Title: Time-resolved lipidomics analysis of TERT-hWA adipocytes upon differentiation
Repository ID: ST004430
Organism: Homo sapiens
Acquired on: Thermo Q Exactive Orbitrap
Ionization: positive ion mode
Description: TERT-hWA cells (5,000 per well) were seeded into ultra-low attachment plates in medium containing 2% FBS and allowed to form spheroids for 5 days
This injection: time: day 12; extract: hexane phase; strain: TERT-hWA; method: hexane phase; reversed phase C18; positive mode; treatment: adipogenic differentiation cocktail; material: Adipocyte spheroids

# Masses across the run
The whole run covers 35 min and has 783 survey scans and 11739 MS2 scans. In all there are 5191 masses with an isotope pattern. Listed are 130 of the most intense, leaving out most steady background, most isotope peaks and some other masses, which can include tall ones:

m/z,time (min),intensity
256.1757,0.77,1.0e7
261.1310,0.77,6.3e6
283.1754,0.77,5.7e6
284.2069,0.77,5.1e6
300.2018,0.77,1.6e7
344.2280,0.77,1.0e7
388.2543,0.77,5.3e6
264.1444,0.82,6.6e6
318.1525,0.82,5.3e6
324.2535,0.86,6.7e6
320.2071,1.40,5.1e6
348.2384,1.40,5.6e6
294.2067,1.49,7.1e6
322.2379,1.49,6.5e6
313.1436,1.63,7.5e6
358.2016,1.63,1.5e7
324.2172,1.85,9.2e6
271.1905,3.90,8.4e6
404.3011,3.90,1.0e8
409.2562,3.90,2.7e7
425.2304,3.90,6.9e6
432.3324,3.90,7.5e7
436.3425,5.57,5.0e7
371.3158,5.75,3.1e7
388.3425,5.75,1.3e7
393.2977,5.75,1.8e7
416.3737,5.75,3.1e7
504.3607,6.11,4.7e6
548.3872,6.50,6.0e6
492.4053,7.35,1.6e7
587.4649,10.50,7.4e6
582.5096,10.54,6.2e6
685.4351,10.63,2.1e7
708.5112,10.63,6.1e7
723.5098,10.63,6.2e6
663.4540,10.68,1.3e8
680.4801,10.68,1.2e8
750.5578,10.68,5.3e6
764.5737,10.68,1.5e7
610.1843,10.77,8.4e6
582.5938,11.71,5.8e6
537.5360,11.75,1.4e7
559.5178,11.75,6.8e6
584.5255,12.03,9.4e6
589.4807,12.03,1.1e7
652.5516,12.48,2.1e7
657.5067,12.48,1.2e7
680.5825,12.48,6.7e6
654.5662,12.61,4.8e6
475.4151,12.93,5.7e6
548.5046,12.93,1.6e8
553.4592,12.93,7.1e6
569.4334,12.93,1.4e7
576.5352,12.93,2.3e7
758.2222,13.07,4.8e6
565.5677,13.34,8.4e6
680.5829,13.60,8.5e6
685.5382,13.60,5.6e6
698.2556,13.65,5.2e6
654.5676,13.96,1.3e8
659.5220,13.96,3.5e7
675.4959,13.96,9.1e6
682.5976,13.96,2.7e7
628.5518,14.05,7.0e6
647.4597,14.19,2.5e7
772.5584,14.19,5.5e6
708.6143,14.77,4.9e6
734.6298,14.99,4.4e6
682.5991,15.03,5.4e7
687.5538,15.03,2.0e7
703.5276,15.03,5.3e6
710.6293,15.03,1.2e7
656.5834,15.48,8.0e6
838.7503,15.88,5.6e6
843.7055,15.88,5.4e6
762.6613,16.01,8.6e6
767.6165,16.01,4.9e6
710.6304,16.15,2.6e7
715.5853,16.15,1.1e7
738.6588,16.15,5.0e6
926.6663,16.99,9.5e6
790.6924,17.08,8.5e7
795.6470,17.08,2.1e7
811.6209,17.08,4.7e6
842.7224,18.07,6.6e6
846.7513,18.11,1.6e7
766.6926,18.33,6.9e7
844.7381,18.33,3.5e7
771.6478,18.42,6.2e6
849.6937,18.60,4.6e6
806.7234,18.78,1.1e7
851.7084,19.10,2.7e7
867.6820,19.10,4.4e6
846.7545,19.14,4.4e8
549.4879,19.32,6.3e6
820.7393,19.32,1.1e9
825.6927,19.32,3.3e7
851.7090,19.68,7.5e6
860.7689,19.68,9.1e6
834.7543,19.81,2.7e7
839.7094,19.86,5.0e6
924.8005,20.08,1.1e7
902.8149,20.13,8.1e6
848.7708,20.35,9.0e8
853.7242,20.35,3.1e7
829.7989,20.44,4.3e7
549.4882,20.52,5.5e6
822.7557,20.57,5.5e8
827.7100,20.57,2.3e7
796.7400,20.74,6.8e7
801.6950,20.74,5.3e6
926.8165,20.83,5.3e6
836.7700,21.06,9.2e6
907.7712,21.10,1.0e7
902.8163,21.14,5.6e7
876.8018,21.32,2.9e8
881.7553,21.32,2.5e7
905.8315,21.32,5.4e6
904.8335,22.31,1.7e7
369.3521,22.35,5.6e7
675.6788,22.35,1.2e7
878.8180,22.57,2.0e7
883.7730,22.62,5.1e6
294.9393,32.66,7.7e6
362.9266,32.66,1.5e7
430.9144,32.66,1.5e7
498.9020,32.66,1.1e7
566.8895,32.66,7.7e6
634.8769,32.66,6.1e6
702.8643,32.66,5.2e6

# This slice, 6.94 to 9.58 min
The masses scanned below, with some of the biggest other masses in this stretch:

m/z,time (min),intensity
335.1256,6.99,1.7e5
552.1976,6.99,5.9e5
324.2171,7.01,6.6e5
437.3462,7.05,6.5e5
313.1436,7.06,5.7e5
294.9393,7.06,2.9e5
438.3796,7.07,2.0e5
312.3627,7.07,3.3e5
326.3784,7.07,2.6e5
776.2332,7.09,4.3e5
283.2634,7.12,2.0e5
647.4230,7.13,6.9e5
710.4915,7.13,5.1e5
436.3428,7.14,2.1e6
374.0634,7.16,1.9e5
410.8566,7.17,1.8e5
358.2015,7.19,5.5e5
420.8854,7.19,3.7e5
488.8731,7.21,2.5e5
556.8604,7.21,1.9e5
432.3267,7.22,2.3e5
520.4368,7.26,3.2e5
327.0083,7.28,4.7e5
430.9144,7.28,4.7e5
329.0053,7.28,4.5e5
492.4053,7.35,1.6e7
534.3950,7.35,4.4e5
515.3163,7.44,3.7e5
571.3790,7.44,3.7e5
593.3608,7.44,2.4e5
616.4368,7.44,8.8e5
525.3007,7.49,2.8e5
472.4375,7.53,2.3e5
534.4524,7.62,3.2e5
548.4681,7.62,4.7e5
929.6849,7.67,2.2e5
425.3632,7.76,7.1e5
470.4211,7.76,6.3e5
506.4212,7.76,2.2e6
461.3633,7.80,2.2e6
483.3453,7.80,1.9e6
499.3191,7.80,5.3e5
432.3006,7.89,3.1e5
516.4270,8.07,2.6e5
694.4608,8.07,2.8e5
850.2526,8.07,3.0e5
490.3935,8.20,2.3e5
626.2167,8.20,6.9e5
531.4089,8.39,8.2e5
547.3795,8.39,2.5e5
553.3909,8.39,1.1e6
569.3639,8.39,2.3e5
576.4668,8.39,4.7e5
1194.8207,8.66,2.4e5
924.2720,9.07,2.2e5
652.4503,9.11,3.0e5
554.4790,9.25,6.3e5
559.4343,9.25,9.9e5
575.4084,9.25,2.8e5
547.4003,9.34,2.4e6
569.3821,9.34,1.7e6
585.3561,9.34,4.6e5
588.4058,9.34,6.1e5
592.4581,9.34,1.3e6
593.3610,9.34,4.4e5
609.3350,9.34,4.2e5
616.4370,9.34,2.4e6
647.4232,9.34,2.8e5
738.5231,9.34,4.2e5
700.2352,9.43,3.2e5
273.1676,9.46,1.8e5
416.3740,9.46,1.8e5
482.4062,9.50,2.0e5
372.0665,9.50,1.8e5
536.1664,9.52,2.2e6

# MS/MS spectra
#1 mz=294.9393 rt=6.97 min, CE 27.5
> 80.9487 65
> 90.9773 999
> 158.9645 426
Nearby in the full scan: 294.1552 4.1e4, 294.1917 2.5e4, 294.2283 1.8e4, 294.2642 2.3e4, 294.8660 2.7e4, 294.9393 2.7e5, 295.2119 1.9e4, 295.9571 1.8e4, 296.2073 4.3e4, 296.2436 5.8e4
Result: Reads as salt cluster ion.

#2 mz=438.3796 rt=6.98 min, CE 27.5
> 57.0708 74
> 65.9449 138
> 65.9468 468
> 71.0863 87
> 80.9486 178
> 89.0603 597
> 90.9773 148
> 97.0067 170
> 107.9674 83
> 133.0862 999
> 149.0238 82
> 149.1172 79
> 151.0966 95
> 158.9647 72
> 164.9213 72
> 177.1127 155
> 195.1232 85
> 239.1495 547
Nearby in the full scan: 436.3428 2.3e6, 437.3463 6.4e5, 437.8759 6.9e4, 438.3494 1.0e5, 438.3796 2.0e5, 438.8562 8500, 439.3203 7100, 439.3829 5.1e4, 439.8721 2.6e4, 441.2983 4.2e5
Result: Likely formula C23H48O6 ([M+NH4]+, ion C23H52NO6+).
Structure candidates for C23H48O6 [M+NH4]+, most likely first:
0.20 2-[2-[2-[2-(2-tridecoxyethoxy)ethoxy]ethoxy]ethoxy]ethanol, CCCCCCCCCCCCCOCCOCCOCCOCCOCCO
0.08 CCCCCCCCCCCC(C)OCCOCCOCCOCCOCCO (in silico)
0.72 none of these
Annotated peaks:
239.1495 = C10H23O6+ (loss of C13H29N)
195.1232 = C8H19O5+
151.0966 = C6H15O4+
149.1172 = C7H17O3+
71.0863 = C5H11+
57.0708 = C4H9+

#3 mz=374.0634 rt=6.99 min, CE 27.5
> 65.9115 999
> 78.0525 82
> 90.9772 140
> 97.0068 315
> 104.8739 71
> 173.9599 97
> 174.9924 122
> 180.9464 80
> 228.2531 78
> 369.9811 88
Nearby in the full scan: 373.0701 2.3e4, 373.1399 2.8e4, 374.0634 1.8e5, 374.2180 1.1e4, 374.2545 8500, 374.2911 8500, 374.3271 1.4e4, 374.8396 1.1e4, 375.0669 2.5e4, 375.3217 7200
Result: Reads as inorganic or metal-containing ion.

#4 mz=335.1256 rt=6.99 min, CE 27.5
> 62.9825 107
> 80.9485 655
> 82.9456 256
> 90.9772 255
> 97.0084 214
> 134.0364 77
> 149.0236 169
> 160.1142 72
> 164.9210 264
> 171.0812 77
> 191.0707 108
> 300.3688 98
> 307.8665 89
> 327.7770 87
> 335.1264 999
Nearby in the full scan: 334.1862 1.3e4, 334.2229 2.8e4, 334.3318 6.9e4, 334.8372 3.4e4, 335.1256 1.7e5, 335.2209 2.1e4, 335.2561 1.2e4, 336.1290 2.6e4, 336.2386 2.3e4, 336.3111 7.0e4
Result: Ion formula C19H20NaO4+; adduct and structure open. Another ion of the same compound would help confirm this. Much of the strong signal is not assigned to this ion.

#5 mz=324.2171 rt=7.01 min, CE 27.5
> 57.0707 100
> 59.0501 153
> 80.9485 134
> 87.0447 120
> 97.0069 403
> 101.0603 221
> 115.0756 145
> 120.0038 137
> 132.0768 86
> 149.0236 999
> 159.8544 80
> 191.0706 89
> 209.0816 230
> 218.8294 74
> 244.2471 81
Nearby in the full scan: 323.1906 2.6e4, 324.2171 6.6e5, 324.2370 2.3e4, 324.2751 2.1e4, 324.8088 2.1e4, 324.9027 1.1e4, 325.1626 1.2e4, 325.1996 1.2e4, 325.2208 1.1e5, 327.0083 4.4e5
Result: Likely formula C18H26O4 ([M+NH4]+, ion C18H30NO4+).
Structure candidates for C18H26O4 [M+NH4]+, most likely first:
0.16 2-O-heptyl 1-O-propyl benzene-1,2-dicarboxylate, CCCCCCCOC(=O)c1ccccc1C(=O)OCCC
0.06 CCCOC(=O)c1ccccc1C(=O)OC(C(C)C)C(C)C
0.05 4-O-heptyl 1-O-propyl benzene-1,4-dicarboxylate, CCCCCCCOC(=O)c1ccc(C(=O)OCCC)cc1
0.03 3-O-heptyl 1-O-propyl benzene-1,3-dicarboxylate, CCCCCCCOC(=O)c1cccc(C(=O)OCCC)c1
0.70 none of these
Annotated peaks:
209.0816 = C11H13O4+ (loss of C7H17N)
149.0236 = C8H5O3+
115.0756 = C6H11O2+
101.0603 = C5H9O2+
87.0447 = C4H7O2+
59.0501 = C3H7O+
57.0707 = C4H9+

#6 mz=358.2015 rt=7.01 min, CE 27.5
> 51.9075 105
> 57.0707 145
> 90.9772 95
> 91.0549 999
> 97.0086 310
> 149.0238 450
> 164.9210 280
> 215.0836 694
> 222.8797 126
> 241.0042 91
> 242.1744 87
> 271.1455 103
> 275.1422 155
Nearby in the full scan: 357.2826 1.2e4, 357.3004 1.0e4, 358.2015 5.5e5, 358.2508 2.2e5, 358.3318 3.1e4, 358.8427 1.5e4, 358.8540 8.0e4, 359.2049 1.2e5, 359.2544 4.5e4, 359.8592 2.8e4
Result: Tentative composition C21H28NO4+. This scan alone may not settle the call.

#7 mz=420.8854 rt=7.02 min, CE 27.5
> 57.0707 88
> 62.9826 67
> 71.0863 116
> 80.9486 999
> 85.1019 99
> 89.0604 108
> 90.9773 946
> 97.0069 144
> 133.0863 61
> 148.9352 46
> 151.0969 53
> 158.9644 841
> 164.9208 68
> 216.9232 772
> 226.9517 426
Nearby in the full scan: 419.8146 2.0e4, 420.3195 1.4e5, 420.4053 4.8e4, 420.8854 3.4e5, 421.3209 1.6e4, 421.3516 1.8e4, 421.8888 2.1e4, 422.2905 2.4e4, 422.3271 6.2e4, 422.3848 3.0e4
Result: Reads as inorganic or metal-containing ion.

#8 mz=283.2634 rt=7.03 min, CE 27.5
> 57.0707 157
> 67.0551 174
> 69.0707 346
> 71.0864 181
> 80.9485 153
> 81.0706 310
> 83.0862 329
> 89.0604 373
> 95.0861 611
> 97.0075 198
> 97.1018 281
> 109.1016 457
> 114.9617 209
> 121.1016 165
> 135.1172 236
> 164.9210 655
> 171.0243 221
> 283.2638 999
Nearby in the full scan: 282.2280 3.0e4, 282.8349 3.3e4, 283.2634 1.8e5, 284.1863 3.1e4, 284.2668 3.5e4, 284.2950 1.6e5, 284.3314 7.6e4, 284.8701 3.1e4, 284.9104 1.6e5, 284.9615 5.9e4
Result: Likely formula C18H34O2 ([M+H]+, ion C18H35O2+).
Annotated peaks:
283.2638 = C18H35O2+ precursor
135.1172 = C10H15+
121.1016 = C9H13+
109.1016 = C8H13+ (loss of C10H22O2)
97.1018 = C7H13+ (loss of C11H22O2)
95.0861 = C7H11+ (loss of C11H24O2)
83.0862 = C6H11+
81.0706 = C6H9+
71.0864 = C5H11+
69.0707 = C5H9+
67.0551 = C5H7+
57.0707 = C4H9+

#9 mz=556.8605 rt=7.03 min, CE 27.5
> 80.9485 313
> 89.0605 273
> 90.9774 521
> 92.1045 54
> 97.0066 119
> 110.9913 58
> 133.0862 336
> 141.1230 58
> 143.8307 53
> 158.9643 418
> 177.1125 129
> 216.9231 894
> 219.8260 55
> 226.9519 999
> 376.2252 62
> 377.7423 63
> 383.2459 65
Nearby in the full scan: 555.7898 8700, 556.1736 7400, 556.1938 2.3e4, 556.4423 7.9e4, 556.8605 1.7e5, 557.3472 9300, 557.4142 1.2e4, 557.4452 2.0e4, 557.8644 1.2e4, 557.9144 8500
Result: Reads as inorganic or metal-containing ion.

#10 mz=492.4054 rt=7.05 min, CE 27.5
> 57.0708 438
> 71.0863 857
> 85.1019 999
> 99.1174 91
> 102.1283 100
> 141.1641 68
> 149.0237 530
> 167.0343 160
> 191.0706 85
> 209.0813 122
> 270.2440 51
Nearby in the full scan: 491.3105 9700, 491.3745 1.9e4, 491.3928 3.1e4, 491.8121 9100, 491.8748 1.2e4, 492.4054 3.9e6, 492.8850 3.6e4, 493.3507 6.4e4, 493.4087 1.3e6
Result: Likely formula C30H50O4 ([M+NH4]+, ion C30H54NO4+).
Annotated peaks:
270.2440 = C16H32NO2+
209.0813 = C11H13O4+
191.0706 = C11H11O3+
167.0343 = C8H7O4+
149.0237 = C8H5O3+
141.1641 = C10H21+
99.1174 = C7H15+
85.1019 = C6H13+
71.0863 = C5H11+
57.0708 = C4H9+

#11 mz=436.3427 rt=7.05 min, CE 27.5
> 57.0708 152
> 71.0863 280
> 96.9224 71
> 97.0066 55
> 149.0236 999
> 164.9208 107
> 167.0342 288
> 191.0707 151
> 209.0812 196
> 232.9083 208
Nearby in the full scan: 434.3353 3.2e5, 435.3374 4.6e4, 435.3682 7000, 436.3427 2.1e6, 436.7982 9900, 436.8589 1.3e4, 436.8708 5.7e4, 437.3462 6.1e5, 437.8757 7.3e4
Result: Tentatively Diisononyl phthalate, CC(C)CCCCCCOC(=O)c1ccccc1C(=O)OCCCCCCC(C)C or a related isomer (C26H42O4, [M+NH4]+).
Structure candidates for C26H42O4 [M+NH4]+, most likely first:
0.27 Diisononyl phthalate, CC(C)CCCCCCOC(=O)c1ccccc1C(=O)OCCCCCCC(C)C
0.03 3-O-pentadecyl 1-O-propyl benzene-1,3-dicarboxylate, CCCCCCCCCCCCCCCOC(=O)c1cccc(C(=O)OCCC)c1
0.03 Dinonyl phthalate, CCCCCCCCCOC(=O)c1ccccc1C(=O)OCCCCCCCCC
0.03 Octyl decyl phthalate, CCCCCCCCCCOC(=O)c1ccccc1C(=O)OCCCCCCCC
0.64 none of these
Annotated peaks:
209.0812 = C11H13O4+
191.0707 = C11H11O3+
167.0342 = C8H7O4+
149.0236 = C8H5O3+
71.0863 = C5H11+
57.0708 = C4H9+

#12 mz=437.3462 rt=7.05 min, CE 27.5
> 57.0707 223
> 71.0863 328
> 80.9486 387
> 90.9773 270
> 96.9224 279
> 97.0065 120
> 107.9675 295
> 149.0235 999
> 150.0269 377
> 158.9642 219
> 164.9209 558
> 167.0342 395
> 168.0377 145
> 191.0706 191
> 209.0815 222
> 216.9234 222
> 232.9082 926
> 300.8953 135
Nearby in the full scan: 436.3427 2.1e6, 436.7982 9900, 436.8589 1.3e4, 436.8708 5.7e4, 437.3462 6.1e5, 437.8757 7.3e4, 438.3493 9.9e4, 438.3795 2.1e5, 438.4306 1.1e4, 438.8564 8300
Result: Ion formula C26H46NO4+; adduct and structure open. The selected precursor is its M+1 isotope peak.

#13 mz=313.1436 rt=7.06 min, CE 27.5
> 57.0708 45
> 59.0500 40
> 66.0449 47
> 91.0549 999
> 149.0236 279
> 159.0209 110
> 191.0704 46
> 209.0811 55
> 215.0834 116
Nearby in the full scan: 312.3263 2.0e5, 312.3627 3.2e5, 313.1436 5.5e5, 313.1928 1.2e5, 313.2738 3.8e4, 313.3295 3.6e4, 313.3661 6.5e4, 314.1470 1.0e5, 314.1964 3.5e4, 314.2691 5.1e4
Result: [M+H]+ of C19H20O4; probably Benzyl butyl phthalate, CCCCOC(=O)c1ccccc1C(=O)OCc1ccccc1 or a near isomer. Class: Benzene and substituted derivatives.
Annotated peaks:
209.0811 = C11H13O4+ (loss of C8H8)
191.0704 = C11H11O3+ (loss of C8H10O)
149.0236 = C8H5O3+ (loss of C11H16O)
91.0549 = C7H7+
59.0500 = C3H7O+
57.0708 = C4H9+

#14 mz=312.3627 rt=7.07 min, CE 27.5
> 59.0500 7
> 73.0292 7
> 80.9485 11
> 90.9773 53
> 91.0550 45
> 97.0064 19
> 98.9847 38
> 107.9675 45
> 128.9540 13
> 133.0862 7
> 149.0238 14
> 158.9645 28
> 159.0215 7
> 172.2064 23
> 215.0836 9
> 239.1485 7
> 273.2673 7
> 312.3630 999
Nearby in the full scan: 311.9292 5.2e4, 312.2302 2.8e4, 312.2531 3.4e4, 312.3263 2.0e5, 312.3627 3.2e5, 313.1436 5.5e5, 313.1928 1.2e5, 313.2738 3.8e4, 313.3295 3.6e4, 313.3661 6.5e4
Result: Fragments with one fitting formula: 172.2064 C11H26N+, 91.0550 C7H7+, 73.0292 C3H5O2+, 59.0500 C3H7O+. The spectrum may be mixed.

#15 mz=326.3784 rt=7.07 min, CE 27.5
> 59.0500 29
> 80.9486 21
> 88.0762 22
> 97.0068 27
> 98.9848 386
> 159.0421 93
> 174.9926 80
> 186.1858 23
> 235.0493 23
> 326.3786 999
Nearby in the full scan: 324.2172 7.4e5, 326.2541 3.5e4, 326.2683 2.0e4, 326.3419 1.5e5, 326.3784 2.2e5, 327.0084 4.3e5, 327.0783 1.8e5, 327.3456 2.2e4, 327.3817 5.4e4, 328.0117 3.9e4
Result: Fragments with one fitting formula: 88.0762 C4H10NO+, 59.0500 C3H7O+. The spectrum may be mixed.

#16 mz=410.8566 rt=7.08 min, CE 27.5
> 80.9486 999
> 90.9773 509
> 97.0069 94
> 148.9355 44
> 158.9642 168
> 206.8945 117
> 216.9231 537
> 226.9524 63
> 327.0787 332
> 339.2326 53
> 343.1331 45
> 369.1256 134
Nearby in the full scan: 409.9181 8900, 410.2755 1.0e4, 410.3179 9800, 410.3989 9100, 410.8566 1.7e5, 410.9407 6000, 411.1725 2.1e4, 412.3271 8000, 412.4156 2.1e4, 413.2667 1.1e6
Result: Likely salt cluster ion: C4H4O8Cl2Na7+.

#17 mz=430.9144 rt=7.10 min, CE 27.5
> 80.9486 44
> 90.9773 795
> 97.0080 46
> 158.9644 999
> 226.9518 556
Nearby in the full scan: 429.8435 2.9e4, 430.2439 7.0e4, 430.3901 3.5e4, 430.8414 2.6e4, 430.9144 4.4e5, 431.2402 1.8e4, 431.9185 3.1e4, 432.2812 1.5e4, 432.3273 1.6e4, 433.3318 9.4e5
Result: Reads as salt cluster ion.

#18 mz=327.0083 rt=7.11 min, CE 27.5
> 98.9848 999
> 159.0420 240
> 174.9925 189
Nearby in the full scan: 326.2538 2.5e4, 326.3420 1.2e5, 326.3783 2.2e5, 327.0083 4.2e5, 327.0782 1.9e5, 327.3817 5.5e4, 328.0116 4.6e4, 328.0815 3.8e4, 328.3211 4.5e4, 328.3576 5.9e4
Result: Tentative composition C9H19Cl3O4P+.

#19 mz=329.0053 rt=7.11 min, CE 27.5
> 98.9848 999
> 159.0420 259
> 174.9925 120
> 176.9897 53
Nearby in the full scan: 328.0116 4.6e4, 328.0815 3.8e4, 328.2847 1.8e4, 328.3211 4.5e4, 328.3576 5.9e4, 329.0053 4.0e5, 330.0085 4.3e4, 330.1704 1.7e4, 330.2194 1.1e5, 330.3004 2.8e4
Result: Tentative composition C9H19Cl3O4P+. The selected precursor is its M+2 isotope peak.

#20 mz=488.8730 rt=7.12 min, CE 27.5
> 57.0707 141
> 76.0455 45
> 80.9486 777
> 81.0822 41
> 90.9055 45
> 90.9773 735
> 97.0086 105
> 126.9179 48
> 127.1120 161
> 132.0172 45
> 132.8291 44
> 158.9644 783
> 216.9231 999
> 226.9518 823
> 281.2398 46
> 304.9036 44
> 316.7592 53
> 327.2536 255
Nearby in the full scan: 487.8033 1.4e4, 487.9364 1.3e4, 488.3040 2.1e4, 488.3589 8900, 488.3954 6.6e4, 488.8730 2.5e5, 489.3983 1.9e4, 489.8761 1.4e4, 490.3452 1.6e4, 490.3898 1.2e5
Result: Reads as inorganic or metal-containing ion.

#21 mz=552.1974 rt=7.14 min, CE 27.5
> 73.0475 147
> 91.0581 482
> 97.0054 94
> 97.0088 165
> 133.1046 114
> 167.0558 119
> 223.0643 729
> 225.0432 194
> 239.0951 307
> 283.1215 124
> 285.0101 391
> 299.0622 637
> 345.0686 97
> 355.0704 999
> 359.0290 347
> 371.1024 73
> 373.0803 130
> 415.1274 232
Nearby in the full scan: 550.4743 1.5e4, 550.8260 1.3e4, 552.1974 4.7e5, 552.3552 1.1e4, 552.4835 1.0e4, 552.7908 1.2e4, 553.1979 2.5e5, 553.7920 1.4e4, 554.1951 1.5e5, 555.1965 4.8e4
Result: Reads as siloxane background ion.

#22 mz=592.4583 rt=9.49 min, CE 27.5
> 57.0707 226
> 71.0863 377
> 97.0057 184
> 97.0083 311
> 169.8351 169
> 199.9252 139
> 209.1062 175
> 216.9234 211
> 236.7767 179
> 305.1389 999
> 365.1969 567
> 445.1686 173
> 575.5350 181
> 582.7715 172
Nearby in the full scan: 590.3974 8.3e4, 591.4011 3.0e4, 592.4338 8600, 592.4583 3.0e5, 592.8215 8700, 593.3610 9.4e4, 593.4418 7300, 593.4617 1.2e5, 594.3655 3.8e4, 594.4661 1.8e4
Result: Tentative composition C35H62NO6+.
Structure candidates for C35H58O6 [M+NH4]+, most likely first:
0.09 CC(C)CCCCCCCOC(=O)c1ccc(C(=O)OCCCCCC(C)C)c(C(=O)OCCCCCC(C)C)c1
0.06 Tocophersolan, Cc1c(C)c2c(c(C)c1OC(=O)CCC(=O)OCCO)CCC(C)(CCCC(C)CCCC(C)CCCC(C)C)O2
0.04 CC(C)CCCCCCCOC(=O)c1ccc(C(=O)OCCCCCC(C)C)cc1C(=O)OCCCCCC(C)C
0.04 CC(C)CCCCCCCOC(=O)c1cc(C(=O)OCCCCCC(C)C)ccc1C(=O)OCCCCCC(C)C
0.03 CCCCCCCCOC(=O)c1ccc(C(=O)OCCCCCCCC)c(C(=O)OCCCCCCCC(C)C)c1
0.74 none of these
Annotated peaks:
365.1969 = C20H29O6+
305.1389 = C17H21O5+
209.1062 = C11H15NO3+•
71.0863 = C5H11+
57.0707 = C4H9+

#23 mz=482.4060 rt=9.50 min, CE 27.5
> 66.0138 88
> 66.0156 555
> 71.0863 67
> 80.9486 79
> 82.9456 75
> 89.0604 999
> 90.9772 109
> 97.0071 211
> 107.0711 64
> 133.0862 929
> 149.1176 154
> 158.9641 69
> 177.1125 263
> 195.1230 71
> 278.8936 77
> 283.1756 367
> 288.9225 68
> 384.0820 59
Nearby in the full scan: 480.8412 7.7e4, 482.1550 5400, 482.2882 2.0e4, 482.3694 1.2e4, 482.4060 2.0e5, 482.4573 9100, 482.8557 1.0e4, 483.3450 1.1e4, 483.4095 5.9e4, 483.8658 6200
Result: Likely formula C25H52O7 ([M+NH4]+, ion C25H56NO7+). Class: Organooxygen compounds.
Structure candidates for C25H52O7 [M+NH4]+, most likely first:
0.27 CCCCCCCCCCCCCOCCOCCOCCOCCOCCOCCO
0.08 CCCCCCCCCCCC(C)OCCOCCOCCOCCOCCOCCO (in silico)
0.65 none of these
Annotated peaks:
283.1756 = C12H27O7+ (loss of C13H29N)
195.1230 = C8H19O5+
149.1176 = C7H17O3+
107.0711 = C4H11O3+
71.0863 = C5H11+

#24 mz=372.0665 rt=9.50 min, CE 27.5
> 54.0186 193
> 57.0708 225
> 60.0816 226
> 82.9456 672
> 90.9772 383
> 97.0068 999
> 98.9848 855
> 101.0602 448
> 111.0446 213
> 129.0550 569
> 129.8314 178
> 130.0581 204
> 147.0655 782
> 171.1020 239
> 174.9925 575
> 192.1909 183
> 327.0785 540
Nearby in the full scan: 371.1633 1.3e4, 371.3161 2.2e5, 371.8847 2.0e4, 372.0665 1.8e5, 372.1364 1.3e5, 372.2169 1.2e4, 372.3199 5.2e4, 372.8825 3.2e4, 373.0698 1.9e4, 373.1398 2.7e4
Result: Fragments with one fitting formula: 111.0446 C6H7O2+, 101.0602 C5H9O2+, 60.0816 C3H10N+, 57.0708 C4H9+. The spectrum may be mixed.

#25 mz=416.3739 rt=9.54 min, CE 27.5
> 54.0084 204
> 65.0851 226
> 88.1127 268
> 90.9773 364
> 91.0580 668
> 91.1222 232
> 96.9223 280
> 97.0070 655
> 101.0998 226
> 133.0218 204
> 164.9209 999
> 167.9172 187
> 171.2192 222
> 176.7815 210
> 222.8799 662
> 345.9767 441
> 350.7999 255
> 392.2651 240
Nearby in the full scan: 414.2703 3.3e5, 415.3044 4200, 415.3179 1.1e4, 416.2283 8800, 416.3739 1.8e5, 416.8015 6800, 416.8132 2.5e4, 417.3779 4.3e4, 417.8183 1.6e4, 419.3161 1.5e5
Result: Tentative composition C24H50NO4+. This scan alone may not settle the call. Much of the strong signal is not assigned to this ion.

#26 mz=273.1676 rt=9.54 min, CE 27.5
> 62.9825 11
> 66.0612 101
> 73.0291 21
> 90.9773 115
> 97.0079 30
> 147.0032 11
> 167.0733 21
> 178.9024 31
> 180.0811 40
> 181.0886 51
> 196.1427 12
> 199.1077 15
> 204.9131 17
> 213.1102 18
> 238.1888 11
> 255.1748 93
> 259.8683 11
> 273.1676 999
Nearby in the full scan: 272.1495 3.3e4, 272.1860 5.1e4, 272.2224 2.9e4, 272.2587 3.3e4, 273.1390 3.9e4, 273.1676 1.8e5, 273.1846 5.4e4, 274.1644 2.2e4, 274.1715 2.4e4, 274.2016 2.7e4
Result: Ion formula C12H26NaO5+; adduct and structure open. Another ion of the same compound would help confirm this.

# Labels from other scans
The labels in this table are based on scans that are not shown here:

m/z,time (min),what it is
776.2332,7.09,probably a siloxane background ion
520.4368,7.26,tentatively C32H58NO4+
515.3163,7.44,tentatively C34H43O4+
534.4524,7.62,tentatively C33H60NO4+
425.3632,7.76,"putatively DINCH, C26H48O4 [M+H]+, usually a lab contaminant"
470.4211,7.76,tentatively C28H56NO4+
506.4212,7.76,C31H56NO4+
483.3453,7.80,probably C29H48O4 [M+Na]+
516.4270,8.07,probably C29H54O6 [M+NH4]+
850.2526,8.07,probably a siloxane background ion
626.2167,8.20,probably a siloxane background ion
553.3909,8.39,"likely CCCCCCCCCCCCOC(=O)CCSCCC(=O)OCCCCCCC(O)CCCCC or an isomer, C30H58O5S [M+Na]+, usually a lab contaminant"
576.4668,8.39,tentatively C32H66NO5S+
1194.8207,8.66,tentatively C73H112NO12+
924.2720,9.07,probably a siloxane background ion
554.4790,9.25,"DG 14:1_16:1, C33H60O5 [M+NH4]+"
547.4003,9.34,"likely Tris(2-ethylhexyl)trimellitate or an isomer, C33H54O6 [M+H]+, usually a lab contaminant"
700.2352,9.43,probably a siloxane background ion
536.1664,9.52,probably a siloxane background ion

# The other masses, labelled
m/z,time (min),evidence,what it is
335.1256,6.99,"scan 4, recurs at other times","probably C19H20NaO4+ (the spectrum may be mixed) (perhaps background, or a peak's tail)"
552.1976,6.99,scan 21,probably a siloxane background ion
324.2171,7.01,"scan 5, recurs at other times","probably C18H26O4 [M+NH4]+ (perhaps background, or a peak's tail)"
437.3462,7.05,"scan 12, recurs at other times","perhaps an isotope peak of C26H46NO4+ (perhaps background, or a peak's tail)"
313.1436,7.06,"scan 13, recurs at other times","likely Benzyl butyl phthalate or an isomer, C19H20O4 [M+H]+, usually a lab contaminant (perhaps background, or a peak's tail)"
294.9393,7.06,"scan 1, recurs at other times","probably a salt cluster ion (perhaps background, or a peak's tail)"
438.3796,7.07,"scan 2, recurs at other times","probably C23H48O6 [M+NH4]+ (perhaps background, or a peak's tail)"
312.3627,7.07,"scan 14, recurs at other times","unknown (perhaps background, or a peak's tail)"
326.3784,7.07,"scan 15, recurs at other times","unknown (perhaps background, or a peak's tail)"
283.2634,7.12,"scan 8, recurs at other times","probably C18H34O2 [M+H]+ (perhaps background, or a peak's tail)"
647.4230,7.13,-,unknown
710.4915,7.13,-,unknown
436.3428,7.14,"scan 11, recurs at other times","tentatively Diisononyl phthalate or an isomer, C26H42O4 [M+NH4]+, usually a lab contaminant (perhaps background, or a peak's tail)"
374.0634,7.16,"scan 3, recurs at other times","probably an inorganic or metal-containing ion (perhaps background, or a peak's tail)"
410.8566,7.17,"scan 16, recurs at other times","probably a salt cluster ion (perhaps background, or a peak's tail)"
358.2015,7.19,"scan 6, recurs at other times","tentatively C21H28NO4+ (perhaps background, or a peak's tail)"
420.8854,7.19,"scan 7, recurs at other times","probably an inorganic or metal-containing ion (perhaps background, or a peak's tail)"
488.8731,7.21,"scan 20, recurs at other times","probably an inorganic or metal-containing ion (perhaps background, or a peak's tail)"
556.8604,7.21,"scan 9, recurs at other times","probably an inorganic or metal-containing ion (perhaps background, or a peak's tail)"
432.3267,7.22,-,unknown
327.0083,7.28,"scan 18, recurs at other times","tentatively C9H19Cl3O4P+ (perhaps background, or a peak's tail)"
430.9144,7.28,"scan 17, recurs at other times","probably a salt cluster ion (perhaps background, or a peak's tail)"
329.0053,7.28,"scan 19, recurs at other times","perhaps an isotope peak of C9H19Cl3O4P+ (perhaps background, or a peak's tail)"
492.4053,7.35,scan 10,probably C30H50O4 [M+NH4]+
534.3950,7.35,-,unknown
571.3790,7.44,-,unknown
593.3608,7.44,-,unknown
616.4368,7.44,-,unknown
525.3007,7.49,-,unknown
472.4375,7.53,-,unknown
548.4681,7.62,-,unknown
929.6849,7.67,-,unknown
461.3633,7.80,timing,probably [M+H]+ of the molecule that gives 483.3453 (C29H48O4)
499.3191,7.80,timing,probably [M+K]+ of the molecule that gives 483.3453 (C29H48O4)
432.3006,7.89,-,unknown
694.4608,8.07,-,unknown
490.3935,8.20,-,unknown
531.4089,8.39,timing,"probably [M+H]+ of the molecule that gives 553.3909 (likely CCCCCCCCCCCCOC(=O)CCSCCC(=O)OCCCCCCC(O)CCCCC or an isomer), usually a lab contaminant"
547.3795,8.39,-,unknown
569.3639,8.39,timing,"probably [M+K]+ of the molecule that gives 553.3909 (likely CCCCCCCCCCCCOC(=O)CCSCCC(=O)OCCCCCCC(O)CCCCC or an isomer), usually a lab contaminant"
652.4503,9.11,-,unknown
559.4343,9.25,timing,probably [M+Na]+ of the molecule that gives 554.4790 (DG 14:1_16:1)
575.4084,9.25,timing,probably [M+K]+ of the molecule that gives 554.4790 (DG 14:1_16:1)
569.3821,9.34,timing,"probably [M+Na]+ of the molecule that gives 547.4003 (likely Tris(2-ethylhexyl)trimellitate or an isomer), usually a lab contaminant"
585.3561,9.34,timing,"probably [M+K]+ of the molecule that gives 547.4003 (likely Tris(2-ethylhexyl)trimellitate or an isomer), usually a lab contaminant"
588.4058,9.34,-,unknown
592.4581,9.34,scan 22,tentatively C35H62NO6+
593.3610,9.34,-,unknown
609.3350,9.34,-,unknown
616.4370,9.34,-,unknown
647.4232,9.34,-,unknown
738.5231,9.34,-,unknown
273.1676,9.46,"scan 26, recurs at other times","probably C12H26NaO5+ (perhaps background, or a peak's tail)"
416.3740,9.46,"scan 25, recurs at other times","tentatively C24H50NO4+ (the spectrum may be mixed) (perhaps background, or a peak's tail)"
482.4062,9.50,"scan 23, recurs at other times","probably C25H52O7 [M+NH4]+ (perhaps background, or a peak's tail)"
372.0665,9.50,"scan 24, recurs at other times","unknown (perhaps background, or a peak's tail)"

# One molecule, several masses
- At 7.80 min, 3 masses probably come from one molecule, C29H48O4: 483.3453 [M+Na]+, 461.3633 [M+H]+ and 499.3191 [M+K]+.
- At 8.39 min, 3 masses probably come from one molecule, likely CCCCCCCCCCCCOC(=O)CCSCCC(=O)OCCCCCCC(O)CCCCC or an isomer (C30H58O5S), usually a lab contaminant: 553.3909 [M+Na]+, 531.4089 [M+H]+ and 569.3639 [M+K]+.
- At 9.25 min, 3 masses probably come from one molecule, DG 14:1_16:1 (C33H60O5): 554.4790 [M+NH4]+, 559.4343 [M+Na]+ and 575.4084 [M+K]+.
- At 9.34 min, 3 masses probably come from one molecule, likely Tris(2-ethylhexyl)trimellitate or an isomer (C33H54O6), usually a lab contaminant: 547.4003 [M+H]+, 569.3821 [M+Na]+ and 585.3561 [M+K]+.